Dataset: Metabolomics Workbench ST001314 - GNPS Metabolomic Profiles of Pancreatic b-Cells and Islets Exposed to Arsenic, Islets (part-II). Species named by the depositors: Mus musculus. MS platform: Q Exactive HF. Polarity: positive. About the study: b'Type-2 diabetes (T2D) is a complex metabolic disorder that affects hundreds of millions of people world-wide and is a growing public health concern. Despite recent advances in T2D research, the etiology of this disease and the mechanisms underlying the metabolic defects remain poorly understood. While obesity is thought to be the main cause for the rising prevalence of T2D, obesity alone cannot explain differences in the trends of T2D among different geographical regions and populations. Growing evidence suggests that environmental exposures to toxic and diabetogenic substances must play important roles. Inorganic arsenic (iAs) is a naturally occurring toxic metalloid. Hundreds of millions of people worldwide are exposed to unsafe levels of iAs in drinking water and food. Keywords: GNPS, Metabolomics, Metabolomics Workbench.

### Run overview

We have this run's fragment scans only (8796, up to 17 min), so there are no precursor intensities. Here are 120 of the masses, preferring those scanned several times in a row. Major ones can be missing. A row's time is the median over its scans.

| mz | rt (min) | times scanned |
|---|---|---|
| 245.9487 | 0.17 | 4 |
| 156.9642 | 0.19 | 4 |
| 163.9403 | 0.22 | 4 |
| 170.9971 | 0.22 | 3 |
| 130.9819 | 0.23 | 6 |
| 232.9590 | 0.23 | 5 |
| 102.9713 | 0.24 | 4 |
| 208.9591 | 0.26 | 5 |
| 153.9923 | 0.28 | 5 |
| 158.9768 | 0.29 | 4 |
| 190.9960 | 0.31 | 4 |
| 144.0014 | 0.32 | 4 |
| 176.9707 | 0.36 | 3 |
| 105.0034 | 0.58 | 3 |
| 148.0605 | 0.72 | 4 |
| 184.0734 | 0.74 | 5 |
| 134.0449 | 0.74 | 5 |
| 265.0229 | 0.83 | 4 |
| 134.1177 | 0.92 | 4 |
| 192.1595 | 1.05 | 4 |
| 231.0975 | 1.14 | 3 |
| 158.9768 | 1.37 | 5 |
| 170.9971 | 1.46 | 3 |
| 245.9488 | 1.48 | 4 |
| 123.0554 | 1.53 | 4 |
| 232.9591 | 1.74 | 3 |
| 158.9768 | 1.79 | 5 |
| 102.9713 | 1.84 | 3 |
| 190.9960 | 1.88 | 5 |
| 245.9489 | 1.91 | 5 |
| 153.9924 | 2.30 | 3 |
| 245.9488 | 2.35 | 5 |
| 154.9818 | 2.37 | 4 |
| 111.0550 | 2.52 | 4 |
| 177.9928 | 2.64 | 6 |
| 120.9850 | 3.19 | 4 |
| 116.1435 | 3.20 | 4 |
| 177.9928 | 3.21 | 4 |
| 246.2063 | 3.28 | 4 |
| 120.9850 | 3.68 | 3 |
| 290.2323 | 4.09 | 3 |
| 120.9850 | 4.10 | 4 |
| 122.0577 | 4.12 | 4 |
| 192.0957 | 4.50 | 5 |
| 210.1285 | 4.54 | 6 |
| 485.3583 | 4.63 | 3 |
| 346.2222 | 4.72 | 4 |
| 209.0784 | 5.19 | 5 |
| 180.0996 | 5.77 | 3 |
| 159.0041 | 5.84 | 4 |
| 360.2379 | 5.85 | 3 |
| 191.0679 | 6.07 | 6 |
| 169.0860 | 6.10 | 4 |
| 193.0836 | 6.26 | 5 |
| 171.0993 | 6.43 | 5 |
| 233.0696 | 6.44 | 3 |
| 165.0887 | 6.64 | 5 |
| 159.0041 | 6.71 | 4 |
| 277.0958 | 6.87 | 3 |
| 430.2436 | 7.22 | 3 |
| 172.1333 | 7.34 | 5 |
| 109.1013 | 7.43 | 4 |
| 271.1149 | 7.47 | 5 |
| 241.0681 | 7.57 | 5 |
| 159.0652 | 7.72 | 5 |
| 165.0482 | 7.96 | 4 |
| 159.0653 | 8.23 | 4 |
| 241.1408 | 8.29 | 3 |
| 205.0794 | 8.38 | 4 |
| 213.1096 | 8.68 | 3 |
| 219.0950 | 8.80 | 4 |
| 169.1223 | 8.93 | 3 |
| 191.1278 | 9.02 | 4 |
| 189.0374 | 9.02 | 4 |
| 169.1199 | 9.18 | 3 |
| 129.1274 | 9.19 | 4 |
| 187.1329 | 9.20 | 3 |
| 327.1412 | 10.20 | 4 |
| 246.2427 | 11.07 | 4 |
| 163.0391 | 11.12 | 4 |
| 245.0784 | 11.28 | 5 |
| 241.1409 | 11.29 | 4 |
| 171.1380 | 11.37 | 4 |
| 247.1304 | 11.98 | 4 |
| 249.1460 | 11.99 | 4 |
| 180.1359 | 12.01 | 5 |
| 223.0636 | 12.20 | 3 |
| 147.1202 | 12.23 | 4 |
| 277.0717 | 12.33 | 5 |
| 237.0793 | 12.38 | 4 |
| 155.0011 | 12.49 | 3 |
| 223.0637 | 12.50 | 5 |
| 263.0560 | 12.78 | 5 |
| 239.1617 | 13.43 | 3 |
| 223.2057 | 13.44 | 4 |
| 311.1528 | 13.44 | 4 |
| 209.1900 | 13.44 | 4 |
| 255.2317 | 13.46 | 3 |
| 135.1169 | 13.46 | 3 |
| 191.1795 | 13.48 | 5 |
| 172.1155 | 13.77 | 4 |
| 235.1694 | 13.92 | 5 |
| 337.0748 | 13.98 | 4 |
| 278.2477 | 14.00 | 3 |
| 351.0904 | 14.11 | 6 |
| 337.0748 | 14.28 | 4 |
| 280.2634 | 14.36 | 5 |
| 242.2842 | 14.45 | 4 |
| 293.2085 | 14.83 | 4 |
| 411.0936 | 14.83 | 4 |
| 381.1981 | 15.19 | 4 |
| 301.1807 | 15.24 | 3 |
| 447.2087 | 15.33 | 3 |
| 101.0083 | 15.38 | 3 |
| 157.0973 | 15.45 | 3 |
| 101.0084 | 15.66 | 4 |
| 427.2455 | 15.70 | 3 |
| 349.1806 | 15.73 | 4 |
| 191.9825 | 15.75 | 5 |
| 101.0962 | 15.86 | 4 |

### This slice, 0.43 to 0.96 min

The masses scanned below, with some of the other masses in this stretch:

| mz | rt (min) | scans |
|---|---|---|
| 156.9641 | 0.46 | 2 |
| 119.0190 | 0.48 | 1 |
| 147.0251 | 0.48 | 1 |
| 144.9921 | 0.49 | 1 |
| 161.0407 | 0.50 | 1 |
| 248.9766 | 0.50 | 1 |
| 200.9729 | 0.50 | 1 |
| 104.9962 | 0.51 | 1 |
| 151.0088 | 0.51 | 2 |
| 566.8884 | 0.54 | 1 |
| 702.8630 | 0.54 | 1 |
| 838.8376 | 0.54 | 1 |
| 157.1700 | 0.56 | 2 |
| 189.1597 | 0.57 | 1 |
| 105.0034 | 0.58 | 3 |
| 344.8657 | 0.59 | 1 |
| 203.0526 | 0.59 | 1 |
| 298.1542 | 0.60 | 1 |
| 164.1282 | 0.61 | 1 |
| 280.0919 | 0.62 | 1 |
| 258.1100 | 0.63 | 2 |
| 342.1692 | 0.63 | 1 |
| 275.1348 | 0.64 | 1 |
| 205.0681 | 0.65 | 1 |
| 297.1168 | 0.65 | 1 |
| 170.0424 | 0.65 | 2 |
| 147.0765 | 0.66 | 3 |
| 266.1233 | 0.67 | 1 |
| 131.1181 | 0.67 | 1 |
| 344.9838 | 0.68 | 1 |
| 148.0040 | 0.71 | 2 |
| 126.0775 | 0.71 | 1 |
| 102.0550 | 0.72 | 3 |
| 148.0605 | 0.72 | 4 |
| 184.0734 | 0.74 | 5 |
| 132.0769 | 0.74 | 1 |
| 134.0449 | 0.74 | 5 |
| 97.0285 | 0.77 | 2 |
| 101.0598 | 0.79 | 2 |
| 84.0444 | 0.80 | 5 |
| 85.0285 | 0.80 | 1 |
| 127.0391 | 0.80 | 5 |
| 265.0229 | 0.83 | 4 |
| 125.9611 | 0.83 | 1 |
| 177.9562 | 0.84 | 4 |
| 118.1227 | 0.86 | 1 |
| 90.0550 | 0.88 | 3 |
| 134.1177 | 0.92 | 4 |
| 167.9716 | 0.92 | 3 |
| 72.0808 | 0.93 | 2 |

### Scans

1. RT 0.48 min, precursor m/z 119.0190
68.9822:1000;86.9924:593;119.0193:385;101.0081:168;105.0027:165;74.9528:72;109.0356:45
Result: Probably not a sample metabolite as such: magnesium adduct ion, MgC2H7O4+.

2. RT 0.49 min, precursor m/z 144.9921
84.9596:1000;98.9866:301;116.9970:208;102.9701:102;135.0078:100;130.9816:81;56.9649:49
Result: Likely inorganic or metal-containing ion.

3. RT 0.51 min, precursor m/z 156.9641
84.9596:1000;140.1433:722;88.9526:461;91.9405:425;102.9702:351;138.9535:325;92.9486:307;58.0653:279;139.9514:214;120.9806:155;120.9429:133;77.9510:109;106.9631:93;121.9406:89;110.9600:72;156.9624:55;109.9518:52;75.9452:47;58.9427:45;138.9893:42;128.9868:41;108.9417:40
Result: Likely inorganic or metal-containing ion.

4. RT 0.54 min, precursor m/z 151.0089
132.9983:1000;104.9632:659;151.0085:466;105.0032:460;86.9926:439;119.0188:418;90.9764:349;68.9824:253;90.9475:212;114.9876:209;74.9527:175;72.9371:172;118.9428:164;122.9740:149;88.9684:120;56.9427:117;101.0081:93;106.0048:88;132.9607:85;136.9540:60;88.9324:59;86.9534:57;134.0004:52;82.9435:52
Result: Probably not a sample metabolite as such: magnesium adduct ion, MgC2H7O6+.

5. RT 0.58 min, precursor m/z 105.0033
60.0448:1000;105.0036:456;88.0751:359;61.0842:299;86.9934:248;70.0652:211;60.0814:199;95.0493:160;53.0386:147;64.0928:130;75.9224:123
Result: Probably not a sample metabolite as such: magnesium adduct ion, MgCH5O4+. A better scan would help confirm this.

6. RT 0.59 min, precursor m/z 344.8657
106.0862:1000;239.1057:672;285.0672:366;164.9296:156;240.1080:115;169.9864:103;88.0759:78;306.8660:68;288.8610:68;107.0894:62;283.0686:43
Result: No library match. No confident formula.

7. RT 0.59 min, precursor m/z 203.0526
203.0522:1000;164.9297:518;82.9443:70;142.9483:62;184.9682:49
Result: Likely inorganic or metal-containing ion.

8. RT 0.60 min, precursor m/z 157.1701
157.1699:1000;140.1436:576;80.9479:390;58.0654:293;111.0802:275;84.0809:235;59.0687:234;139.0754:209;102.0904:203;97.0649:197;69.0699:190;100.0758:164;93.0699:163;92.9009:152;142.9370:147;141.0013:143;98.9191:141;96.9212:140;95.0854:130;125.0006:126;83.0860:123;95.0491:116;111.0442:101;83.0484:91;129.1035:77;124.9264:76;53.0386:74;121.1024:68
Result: Ion C9H21N2+, likely [M+H]+ of C9H20N2; structure open.

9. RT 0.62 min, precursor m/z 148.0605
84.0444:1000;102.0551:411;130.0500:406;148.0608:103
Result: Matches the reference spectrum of glutamic acid. Formula C5H9NO4, ion [M+H]+, structure NC(CCC(=O)O)C(=O)O.
Assigned peaks:
  148.0608 C5H10NO4+ (precursor)
  130.0500 C5H8NO3+ loss of H2O
  102.0551 C4H8NO2+ loss of CH2O2
  84.0444 C4H6NO+ loss of CH2O2 + H2O

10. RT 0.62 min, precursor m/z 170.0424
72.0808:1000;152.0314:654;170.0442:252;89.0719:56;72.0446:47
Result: Comes out with scan 9, and together they fit one molecule, C5H9NO4, as [M+H]+ there and [M+Na]+ here. The ion is then C5H9NNaO4+.

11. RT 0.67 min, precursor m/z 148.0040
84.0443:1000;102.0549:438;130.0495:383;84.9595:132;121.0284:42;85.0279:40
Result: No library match. No confident formula.

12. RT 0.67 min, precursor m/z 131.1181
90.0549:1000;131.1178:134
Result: Ion C6H15N2O+, likely [M+H]+ of C6H14N2O; structure open. Much of the strong signal is not assigned to this ion.

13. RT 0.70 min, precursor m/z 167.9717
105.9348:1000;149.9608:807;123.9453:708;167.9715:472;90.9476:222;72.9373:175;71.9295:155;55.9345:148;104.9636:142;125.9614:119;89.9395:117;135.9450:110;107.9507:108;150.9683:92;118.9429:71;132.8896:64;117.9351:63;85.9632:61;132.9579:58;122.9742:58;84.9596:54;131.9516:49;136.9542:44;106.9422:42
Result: Likely inorganic or metal-containing ion.

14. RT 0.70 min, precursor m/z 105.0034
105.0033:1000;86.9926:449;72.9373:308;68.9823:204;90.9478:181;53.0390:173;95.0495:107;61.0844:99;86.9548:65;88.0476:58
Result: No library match. No confident formula. Mass differences fit H2O to 86.9926, 2 H2O to 68.9823.

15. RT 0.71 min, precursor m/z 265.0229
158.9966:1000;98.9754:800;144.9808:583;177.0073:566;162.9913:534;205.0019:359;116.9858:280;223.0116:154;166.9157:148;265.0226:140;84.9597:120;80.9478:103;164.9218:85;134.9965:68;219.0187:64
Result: Probably not a sample metabolite as such: calcium adduct ion, CaC7H13O8+.

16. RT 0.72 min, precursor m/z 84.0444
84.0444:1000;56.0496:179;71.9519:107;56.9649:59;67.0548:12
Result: The ion is C4H6NO+. A better scan would help confirm this.
Assigned peaks:
  84.0444 C4H6NO+ (precursor)
  56.0496 C3H6N+ loss of CO

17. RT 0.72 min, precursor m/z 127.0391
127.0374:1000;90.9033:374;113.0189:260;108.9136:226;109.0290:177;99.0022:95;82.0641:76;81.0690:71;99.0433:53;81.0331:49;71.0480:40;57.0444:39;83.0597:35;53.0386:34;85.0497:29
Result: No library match. No confident formula. Mass differences fit H2O to 109.0290, CO to 99.0433, CH2O2 to 81.0331.

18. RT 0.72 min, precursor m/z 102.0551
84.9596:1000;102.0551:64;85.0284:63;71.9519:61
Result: The ion is C4H8NO2+. Possibly formed in the source. Much of the strong signal is not assigned to this ion.

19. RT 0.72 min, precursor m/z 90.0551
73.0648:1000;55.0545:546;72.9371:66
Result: Tentative composition C3H8NO2+. Much of the strong signal is not assigned to this ion.

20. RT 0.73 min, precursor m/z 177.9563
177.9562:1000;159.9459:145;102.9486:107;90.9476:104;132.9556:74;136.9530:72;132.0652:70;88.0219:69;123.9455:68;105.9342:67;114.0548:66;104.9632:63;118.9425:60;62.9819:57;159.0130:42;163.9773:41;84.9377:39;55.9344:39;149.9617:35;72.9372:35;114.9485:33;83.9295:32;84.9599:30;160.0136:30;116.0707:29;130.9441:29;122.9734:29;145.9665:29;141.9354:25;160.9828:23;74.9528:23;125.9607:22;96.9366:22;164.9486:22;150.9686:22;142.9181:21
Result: Likely inorganic or metal-containing ion.

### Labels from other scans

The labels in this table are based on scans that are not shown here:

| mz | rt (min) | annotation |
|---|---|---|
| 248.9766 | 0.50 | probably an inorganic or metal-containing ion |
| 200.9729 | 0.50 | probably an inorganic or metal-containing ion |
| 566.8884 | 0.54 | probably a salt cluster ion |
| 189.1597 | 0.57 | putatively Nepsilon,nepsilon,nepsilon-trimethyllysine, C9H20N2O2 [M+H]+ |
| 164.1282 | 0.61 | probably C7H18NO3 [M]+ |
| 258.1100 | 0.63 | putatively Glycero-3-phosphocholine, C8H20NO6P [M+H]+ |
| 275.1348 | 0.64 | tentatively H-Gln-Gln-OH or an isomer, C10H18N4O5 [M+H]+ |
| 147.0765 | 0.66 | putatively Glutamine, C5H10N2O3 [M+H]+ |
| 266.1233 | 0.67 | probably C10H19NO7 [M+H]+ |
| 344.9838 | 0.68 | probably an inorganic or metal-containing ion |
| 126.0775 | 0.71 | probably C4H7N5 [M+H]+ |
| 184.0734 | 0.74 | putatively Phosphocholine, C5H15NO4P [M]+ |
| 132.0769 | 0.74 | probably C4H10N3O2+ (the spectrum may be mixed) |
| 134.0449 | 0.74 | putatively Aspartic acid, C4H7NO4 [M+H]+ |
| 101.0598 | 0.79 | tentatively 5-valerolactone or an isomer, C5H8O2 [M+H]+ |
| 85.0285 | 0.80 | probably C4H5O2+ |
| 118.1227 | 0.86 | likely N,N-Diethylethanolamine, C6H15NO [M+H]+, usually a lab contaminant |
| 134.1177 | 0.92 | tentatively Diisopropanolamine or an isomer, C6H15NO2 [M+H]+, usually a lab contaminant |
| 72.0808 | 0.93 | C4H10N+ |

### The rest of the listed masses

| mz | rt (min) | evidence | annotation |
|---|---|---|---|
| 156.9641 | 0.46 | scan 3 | probably an inorganic or metal-containing ion |
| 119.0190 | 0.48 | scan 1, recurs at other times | probably a magnesium adduct ion (perhaps background, or a peak's tail) |
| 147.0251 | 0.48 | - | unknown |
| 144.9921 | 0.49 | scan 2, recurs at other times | probably an inorganic or metal-containing ion (perhaps background, or a peak's tail) |
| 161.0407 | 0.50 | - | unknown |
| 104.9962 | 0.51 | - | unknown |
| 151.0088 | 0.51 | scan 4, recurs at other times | probably a magnesium adduct ion (perhaps background, or a peak's tail) |
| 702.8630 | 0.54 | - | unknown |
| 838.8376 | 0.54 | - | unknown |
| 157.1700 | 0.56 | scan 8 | probably C9H20N2 [M+H]+ |
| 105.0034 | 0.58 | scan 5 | probably a magnesium adduct ion |
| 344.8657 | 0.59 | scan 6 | unknown |
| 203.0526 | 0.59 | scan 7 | probably an inorganic or metal-containing ion |
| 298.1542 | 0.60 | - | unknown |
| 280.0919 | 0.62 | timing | probably [M+Na]+ of the molecule that gives 258.1100 (putatively Glycero-3-phosphocholine) |
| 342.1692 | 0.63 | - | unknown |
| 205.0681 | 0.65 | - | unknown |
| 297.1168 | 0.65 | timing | probably [M+Na]+ of the molecule that gives 275.1348 (tentatively H-Gln-Gln-OH or an isomer) |
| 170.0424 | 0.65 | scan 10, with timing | probably [M+Na]+ of the molecule that gives 148.0605 (putatively glutamic acid) |
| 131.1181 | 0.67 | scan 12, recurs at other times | probably C6H14N2O [M+H]+ (the spectrum may be mixed) (perhaps background, or a peak's tail) |
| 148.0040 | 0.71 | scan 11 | unknown |
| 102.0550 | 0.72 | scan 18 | probably C4H8NO2+ (the spectrum may be mixed) |
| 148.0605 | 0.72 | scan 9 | putatively glutamic acid, C5H9NO4 [M+H]+ |
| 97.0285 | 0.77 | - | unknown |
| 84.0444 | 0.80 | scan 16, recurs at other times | probably C4H6NO+ (perhaps background, or a peak's tail) |
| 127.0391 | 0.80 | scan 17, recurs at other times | unknown (perhaps background, or a peak's tail) |
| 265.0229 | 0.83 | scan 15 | probably a calcium adduct ion |
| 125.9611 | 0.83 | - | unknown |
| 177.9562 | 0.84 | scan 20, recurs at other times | probably an inorganic or metal-containing ion (perhaps background, or a peak's tail) |
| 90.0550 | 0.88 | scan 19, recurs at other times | tentatively C3H8NO2+ (the spectrum may be mixed) (perhaps background, or a peak's tail) |
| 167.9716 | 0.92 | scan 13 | probably an inorganic or metal-containing ion |

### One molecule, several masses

- At 0.63 min, 2 masses probably come from one molecule, putatively Glycero-3-phosphocholine (C8H20NO6P): 258.1100 [M+H]+ and 280.0919 [M+Na]+.
- At 0.64 min, 2 masses probably come from one molecule, tentatively H-Gln-Gln-OH or an isomer (C10H18N4O5): 275.1348 [M+H]+ and 297.1168 [M+Na]+.
- At 0.72 min, 2 masses probably come from one molecule, putatively glutamic acid (C5H9NO4): 148.0605 [M+H]+ and 170.0424 [M+Na]+.